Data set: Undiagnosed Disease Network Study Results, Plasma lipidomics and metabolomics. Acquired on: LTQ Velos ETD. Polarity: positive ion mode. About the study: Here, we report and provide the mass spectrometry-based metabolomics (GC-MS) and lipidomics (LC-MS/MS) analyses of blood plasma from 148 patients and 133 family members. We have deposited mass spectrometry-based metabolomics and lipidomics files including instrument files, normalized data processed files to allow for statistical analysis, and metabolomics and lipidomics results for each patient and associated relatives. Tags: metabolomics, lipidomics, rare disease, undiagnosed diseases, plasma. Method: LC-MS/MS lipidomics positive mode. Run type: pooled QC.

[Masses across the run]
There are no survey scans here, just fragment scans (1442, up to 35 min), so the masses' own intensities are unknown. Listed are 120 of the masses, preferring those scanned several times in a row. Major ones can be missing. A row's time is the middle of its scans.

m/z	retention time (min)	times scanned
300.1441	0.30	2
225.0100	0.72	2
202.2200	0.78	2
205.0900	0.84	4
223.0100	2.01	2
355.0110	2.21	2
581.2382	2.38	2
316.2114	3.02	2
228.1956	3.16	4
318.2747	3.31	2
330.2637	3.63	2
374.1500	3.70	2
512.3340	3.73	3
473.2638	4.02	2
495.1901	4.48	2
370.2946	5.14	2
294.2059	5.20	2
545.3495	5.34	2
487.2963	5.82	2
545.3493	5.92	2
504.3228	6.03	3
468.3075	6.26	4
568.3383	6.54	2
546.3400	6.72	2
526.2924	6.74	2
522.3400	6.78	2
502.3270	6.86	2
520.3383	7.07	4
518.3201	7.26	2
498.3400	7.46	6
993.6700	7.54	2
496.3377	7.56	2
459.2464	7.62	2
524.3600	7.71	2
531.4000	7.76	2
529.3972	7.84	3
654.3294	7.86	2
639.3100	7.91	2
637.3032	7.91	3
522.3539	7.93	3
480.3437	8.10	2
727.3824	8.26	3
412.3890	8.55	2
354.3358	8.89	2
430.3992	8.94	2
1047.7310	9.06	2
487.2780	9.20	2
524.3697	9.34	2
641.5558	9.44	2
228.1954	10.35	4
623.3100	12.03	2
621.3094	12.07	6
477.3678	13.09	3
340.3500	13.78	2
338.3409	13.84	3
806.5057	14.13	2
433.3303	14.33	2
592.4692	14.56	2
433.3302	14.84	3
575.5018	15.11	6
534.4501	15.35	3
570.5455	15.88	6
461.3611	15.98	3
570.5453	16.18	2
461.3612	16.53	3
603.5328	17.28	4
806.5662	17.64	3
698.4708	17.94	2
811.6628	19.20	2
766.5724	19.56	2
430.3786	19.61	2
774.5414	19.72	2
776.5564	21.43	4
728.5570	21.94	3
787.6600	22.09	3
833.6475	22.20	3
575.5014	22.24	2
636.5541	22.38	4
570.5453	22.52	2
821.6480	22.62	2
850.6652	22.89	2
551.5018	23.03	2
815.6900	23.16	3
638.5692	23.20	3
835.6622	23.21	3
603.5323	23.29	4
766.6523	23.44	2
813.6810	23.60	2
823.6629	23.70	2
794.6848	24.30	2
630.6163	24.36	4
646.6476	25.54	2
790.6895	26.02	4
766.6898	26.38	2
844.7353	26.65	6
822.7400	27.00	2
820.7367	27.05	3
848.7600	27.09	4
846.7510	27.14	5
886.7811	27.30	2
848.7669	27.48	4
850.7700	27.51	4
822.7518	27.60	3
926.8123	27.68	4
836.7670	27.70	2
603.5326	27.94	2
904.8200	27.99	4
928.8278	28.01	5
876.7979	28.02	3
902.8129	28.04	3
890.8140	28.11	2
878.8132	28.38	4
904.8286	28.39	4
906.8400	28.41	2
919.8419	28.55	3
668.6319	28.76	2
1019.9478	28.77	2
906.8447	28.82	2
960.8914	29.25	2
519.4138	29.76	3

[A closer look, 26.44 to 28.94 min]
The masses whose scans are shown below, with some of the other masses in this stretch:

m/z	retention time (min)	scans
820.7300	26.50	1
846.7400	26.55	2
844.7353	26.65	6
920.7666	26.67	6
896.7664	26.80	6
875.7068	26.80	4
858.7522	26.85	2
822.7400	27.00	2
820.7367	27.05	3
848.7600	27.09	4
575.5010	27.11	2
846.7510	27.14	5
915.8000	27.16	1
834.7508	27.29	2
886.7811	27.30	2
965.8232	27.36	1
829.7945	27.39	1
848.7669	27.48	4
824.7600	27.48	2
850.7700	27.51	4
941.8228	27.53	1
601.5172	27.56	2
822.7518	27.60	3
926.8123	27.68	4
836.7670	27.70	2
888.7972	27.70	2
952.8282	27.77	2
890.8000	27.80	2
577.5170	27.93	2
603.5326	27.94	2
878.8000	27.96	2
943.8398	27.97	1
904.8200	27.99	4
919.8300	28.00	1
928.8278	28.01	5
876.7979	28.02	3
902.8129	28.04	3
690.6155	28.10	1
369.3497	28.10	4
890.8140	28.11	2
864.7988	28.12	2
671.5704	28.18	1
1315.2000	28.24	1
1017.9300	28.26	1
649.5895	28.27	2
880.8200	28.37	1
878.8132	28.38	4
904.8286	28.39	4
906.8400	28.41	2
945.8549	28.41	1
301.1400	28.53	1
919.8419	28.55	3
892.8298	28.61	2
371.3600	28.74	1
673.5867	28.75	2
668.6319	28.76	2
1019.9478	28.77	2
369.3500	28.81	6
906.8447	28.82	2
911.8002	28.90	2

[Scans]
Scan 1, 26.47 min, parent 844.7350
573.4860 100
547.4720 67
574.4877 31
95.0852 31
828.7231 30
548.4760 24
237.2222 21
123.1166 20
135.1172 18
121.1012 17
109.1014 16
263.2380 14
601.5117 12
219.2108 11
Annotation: [M+NH4]+ of TG 50:4, C53H94O6 (rule-based lipid annotation).
Annotated peaks:
95.0852 C7H11+
109.1014 C8H13+
121.1012 C9H13+
123.1166 C9H15+
135.1172 C10H15+
219.2108 C16H27+
237.2222 C16H29O+
263.2380 C18H31O+
547.4720 C35H63O4+
573.4860 C37H65O4+
828.7231 C53H96O6+•

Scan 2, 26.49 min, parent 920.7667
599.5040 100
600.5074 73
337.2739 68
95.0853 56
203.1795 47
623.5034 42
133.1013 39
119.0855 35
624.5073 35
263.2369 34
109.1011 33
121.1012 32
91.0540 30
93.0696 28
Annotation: Level 3: TG 56:8 | C59H98O6 | [M+NH4]+. Only the total of carbons and double bonds is known.
Annotated peaks:
91.0540 C7H7+
93.0696 C7H9+
95.0853 C7H11+
109.1011 C8H13+
119.0855 C9H11+
121.1012 C9H13+
133.1013 C10H13+
203.1795 C15H23+
263.2369 C18H31O+
337.2739 C21H37O3+
599.5040 C39H67O4+
600.5074 C39H68O4+•
623.5034 C41H67O4+
624.5073 C41H68O4+•

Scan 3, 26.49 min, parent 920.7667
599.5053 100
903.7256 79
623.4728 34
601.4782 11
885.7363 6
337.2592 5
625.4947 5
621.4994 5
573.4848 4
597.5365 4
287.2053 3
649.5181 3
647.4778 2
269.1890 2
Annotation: The ion is C59H102NO6+. A better scan would help confirm this.

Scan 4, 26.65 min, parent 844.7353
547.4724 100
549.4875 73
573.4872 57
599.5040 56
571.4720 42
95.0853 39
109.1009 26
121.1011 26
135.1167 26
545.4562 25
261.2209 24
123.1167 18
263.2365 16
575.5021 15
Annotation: [M+NH4]+ of TG 50:4, C53H94O6 (rule-based lipid annotation). Only the total of carbons and double bonds is known.
Annotated peaks:
95.0853 C7H11+
109.1009 C8H13+
121.1011 C9H13+
123.1167 C9H15+
135.1167 C10H15+
261.2209 C18H29O+
263.2365 C18H31O+
545.4562 C35H61O4+
547.4724 C35H63O4+
549.4875 C35H65O4+
571.4720 C37H63O4+
573.4872 C37H65O4+
575.5021 C37H67O4+
599.5040 C39H67O4+

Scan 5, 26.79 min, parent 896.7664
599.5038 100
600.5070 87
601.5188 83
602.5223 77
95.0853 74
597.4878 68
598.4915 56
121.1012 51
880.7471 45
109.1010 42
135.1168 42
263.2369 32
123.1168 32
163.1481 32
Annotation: [M+NH4]+ of TG 54:6, C57H98O6 (rule-based lipid annotation).
Annotated peaks:
95.0853 C7H11+
109.1010 C8H13+
121.1012 C9H13+
123.1168 C9H15+
135.1168 C10H15+
163.1481 C12H19+
263.2369 C18H31O+
597.4878 C39H65O4+
599.5038 C39H67O4+
601.5188 C39H69O4+
880.7471 C57H100O6+•

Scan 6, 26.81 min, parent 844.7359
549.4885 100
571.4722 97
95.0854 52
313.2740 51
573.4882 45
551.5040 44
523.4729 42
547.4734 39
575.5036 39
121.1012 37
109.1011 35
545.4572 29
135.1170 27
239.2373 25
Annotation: triacylglycerol; TG 50:4; C53H94O6; [M+NH4]+. Only the total of carbons and double bonds is known.
Annotated peaks:
95.0854 C7H11+
109.1011 C8H13+
121.1012 C9H13+
135.1170 C10H15+
239.2373 C16H31O+
313.2740 C19H37O3+
523.4729 C33H63O4+
545.4572 C35H61O4+
547.4734 C35H63O4+
549.4885 C35H65O4+
551.5040 C35H67O4+
571.4722 C37H63O4+
573.4882 C37H65O4+
575.5036 C37H67O4+

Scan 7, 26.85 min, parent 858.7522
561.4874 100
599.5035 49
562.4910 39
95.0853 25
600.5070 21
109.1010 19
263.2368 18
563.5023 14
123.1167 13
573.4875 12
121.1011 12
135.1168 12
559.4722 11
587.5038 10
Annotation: triacylglycerol; TG 51:4; C54H96O6; [M+NH4]+.
Annotated peaks:
95.0853 C7H11+
109.1010 C8H13+
121.1011 C9H13+
123.1167 C9H15+
135.1168 C10H15+
263.2368 C18H31O+
559.4722 C36H63O4+
561.4874 C36H65O4+
563.5023 C36H67O4+
573.4875 C37H65O4+
587.5038 C38H67O4+
599.5035 C39H67O4+

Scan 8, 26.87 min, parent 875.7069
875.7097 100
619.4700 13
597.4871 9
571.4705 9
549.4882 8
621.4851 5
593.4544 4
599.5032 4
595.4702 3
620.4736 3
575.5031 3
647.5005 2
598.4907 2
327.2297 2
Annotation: Ion C55H96NaO6+, likely [M+Na]+ of C55H96O6; structure open. (p = 0.96).
Annotated peaks:
619.4700 C39H64NaO4+
647.5005 C41H68NaO4+
875.7097 C55H96NaO6+ precursor

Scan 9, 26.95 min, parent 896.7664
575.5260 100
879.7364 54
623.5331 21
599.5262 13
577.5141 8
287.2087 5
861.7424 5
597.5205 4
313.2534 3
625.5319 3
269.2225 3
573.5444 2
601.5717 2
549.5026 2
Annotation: Best ion formula, uncertain: C57H102NO6+.
Annotated peaks:
575.5260 C34H71O6+
599.5262 C36H71O6+

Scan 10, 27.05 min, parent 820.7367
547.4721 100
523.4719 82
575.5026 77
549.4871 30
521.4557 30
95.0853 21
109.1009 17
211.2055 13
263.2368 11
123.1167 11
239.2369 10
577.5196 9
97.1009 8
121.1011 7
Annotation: Lipid: TG 48:2 (C51H94O6, [M+NH4]+).
Annotated peaks:
95.0853 C7H11+
97.1009 C7H13+
109.1009 C8H13+
121.1011 C9H13+
123.1167 C9H15+
211.2055 C14H27O+
239.2369 C16H31O+
263.2368 C18H31O+
521.4557 C33H61O4+
523.4719 C33H63O4+
547.4721 C35H63O4+
549.4871 C35H65O4+
575.5026 C37H67O4+
577.5196 C37H69O4+

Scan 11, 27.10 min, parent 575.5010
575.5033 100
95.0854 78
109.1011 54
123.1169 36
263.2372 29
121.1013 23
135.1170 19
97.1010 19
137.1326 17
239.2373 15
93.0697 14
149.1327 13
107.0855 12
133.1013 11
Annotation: Ion C37H67O4+, likely [M+H-H2O]+ of C37H68O5; structure open. (p = 0.95).
Annotated peaks:
93.0697 C7H9+
95.0854 C7H11+
97.1010 C7H13+
107.0855 C8H11+
109.1011 C8H13+
121.1013 C9H13+
123.1169 C9H15+
133.1013 C10H13+
135.1170 C10H15+
137.1326 C10H17+
149.1327 C11H17+
239.2373 C16H31O+
263.2372 C18H31O+
575.5033 C37H67O4+ precursor

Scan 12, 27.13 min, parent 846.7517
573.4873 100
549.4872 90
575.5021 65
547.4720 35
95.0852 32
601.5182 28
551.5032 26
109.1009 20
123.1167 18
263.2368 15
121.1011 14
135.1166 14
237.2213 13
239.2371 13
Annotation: Level 3: TG 50:3 | C53H96O6 | [M+NH4]+. Sum composition; the individual chains are not resolved.
Annotated peaks:
95.0852 C7H11+
109.1009 C8H13+
121.1011 C9H13+
123.1167 C9H15+
135.1166 C10H15+
237.2213 C16H29O+
239.2371 C16H31O+
263.2368 C18H31O+
547.4720 C35H63O4+
549.4872 C35H65O4+
551.5032 C35H67O4+
573.4873 C37H65O4+
575.5021 C37H67O4+
601.5182 C39H69O4+

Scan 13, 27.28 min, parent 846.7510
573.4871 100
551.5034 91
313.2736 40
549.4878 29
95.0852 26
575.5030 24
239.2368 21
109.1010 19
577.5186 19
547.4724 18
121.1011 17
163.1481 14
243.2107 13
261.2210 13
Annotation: Lipid: TG 50:3 (C53H96O6, [M+NH4]+). Sum composition; the individual chains are not resolved.
Annotated peaks:
95.0852 C7H11+
109.1010 C8H13+
121.1011 C9H13+
163.1481 C12H19+
239.2368 C16H31O+
243.2107 C18H27+
261.2210 C18H29O+
313.2736 C19H37O3+
547.4724 C35H63O4+
549.4878 C35H65O4+
551.5034 C35H67O4+
573.4871 C37H65O4+
575.5030 C37H67O4+
577.5186 C37H69O4+

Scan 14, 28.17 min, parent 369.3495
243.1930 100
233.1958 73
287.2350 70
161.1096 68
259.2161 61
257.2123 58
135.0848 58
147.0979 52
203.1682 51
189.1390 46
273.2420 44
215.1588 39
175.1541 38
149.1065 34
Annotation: The ion is C27H45+. A better scan would help confirm this. Some main peaks are unassigned, so the spectrum may be mixed.

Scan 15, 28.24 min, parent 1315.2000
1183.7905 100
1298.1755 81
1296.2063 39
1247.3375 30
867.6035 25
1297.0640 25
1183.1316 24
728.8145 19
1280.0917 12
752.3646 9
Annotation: Best ion formula, uncertain: C90H156NO4+. Another ion of the same compound would help confirm this.

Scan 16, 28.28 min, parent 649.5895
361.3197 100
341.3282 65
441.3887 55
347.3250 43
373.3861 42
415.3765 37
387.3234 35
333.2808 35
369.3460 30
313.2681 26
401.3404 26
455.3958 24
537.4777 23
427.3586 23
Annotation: Best ion formula, uncertain: C45H77O2+. A better scan would help confirm this. Some main peaks are unassigned, so the spectrum may be mixed.

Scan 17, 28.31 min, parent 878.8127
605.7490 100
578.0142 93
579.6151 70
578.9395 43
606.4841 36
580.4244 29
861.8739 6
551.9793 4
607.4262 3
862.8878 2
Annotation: Best ion formula, uncertain: C55H108NO6+. A better scan would help confirm this. Some main peaks are unassigned, so the spectrum may be mixed.

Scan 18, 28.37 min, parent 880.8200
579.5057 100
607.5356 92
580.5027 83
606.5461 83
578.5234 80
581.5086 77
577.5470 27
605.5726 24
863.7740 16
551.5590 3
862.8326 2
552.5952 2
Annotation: Best ion formula, uncertain: C55H108NO6+. What was isolated is the M+2 isotope of that ion.

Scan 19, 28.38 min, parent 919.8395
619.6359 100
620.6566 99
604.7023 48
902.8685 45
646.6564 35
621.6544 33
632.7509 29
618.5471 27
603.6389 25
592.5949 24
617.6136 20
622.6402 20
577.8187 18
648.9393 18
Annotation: Best ion formula, uncertain: C57H111N2O6+. Another ion of the same compound would help confirm this.

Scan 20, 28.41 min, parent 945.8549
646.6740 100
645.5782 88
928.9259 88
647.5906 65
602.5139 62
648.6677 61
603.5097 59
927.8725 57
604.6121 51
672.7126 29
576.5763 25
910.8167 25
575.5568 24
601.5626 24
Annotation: Best ion formula, uncertain: C59H113N2O6+. Another ion of the same compound would help confirm this. (p = 0.80).
Annotated peaks:
602.5139 C38H68NO4+
603.5097 C37H67N2O4+
647.5906 C37H79N2O6+
648.6677 C43H86NO2+
910.8167 C59H108NO5+ loss of H2O + NH3

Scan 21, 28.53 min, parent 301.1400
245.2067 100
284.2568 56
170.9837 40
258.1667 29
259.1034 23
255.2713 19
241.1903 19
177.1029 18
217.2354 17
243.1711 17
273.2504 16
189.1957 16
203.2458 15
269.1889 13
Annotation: Best ion formula, uncertain: C16H22NaO4+. A better scan would help confirm this.

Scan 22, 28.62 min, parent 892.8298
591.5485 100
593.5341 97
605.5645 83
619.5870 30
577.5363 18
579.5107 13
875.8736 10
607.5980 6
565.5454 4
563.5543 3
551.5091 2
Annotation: Best ion formula, uncertain: C56H110NO6+.

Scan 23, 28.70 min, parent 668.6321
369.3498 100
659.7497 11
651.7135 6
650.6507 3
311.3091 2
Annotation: Fragments are those of a cholesteryl ester. Mass fits CE 18:1, C45H78O2, as [M+NH4]+. The chain is known only by its carbons and double bonds.
Annotated peaks:
369.3498 C27H45+

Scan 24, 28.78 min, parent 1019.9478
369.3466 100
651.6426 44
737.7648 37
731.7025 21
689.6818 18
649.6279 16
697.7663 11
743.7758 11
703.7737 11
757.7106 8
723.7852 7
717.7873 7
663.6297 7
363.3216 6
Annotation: Best ion formula, uncertain: C72H123O2+. A better scan would help confirm this. Some main peaks are unassigned, so the spectrum may be mixed.

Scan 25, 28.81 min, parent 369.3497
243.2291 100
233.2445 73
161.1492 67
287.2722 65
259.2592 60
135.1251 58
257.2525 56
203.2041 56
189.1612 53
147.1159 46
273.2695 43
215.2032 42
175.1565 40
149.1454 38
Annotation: Best ion formula, uncertain: C27H45+. A better scan would help confirm this. Some main peaks are unassigned, so the spectrum may be mixed.

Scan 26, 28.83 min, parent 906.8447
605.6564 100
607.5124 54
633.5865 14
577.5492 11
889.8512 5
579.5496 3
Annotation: Ion C57H112NO6+, likely [M+NH4]+ of C57H108O6; structure open. (p = 0.91). Likely class: Glycerolipids. A better scan would help confirm this.
Annotated peaks:
605.6564 C42H85O+

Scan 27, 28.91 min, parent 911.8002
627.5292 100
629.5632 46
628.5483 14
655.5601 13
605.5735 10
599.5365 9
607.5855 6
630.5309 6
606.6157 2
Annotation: Appears at about the same time as scan 26, and together they fit one molecule, C57H108O6, as [M+NH4]+ there and [M+Na]+ here. That would make the ion C57H108NaO6+.
Annotated peaks:
627.5292 C39H72NaO4+
655.5601 C41H76NaO4+

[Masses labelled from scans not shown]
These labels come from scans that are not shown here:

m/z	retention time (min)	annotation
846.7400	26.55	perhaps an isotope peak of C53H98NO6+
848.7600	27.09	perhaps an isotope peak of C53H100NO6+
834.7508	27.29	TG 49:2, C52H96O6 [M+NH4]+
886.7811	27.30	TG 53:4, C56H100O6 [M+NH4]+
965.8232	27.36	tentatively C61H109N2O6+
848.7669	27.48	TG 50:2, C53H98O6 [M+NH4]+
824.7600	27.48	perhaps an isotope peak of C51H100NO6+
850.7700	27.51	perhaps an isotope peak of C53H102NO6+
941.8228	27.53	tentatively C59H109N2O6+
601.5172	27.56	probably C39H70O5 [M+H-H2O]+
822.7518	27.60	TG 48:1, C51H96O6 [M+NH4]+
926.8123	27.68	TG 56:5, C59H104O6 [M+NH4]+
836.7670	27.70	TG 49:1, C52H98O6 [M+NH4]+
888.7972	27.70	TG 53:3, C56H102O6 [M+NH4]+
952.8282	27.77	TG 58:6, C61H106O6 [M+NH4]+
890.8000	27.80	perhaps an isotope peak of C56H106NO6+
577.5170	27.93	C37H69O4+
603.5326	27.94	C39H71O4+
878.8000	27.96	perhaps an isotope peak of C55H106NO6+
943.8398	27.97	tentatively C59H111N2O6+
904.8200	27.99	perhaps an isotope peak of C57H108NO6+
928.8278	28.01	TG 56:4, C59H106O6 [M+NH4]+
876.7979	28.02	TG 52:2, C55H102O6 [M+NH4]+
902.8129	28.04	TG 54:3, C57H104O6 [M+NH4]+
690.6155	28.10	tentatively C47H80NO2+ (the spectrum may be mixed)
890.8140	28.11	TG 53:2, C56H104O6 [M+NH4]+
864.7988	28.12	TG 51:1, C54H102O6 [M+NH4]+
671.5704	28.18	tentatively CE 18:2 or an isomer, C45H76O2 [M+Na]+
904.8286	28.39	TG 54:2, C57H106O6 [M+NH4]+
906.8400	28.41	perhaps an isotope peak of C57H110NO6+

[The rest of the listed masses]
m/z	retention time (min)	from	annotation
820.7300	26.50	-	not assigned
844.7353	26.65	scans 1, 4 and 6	TG 50:4, C53H94O6 [M+NH4]+
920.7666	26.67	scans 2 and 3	TG 56:8, C59H98O6 [M+NH4]+
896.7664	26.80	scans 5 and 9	TG 54:6, C57H98O6 [M+NH4]+
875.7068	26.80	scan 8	probably C55H96O6 [M+Na]+
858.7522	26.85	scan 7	TG 51:4, C54H96O6 [M+NH4]+
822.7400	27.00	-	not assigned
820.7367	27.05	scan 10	TG 48:2, C51H94O6 [M+NH4]+
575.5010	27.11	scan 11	probably C37H68O5 [M+H-H2O]+
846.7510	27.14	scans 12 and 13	TG 50:3, C53H96O6 [M+NH4]+
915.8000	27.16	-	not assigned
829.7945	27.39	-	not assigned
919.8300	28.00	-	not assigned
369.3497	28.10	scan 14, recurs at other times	probably C27H45+ (the spectrum may be mixed) (perhaps background, or a peak's tail)
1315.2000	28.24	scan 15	tentatively C90H156NO4+
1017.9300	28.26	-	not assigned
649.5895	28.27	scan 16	tentatively C45H77O2+ (the spectrum may be mixed)
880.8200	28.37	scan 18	perhaps an isotope peak of C55H108NO6+
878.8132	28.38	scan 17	tentatively C55H108NO6+ (the spectrum may be mixed)
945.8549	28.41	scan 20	tentatively C59H113N2O6+
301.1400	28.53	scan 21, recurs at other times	tentatively C16H22NaO4+ (perhaps background, or a peak's tail)
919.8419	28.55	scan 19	tentatively C57H111N2O6+
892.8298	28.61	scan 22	tentatively C56H110NO6+
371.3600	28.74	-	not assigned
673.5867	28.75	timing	probably [M+Na]+ of the molecule that gives 668.6319 (CE 18:1)
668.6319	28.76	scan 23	CE 18:1, C45H78O2 [M+NH4]+
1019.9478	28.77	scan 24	tentatively C72H123O2+ (the spectrum may be mixed)
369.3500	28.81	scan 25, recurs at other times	tentatively C27H45+ (the spectrum may be mixed) (perhaps background, or a peak's tail)
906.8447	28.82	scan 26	probably C57H108O6 [M+NH4]+
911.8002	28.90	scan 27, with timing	probably [M+Na]+ of the molecule that gives 906.8447 (C57H108O6)

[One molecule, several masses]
- At 28.76 min, 2 masses probably come from one molecule, CE 18:1 (C45H78O2): 668.6319 [M+NH4]+ and 673.5867 [M+Na]+.
- At 28.82 min, 2 masses probably come from one molecule, C57H108O6: 906.8447 [M+NH4]+ and 911.8002 [M+Na]+.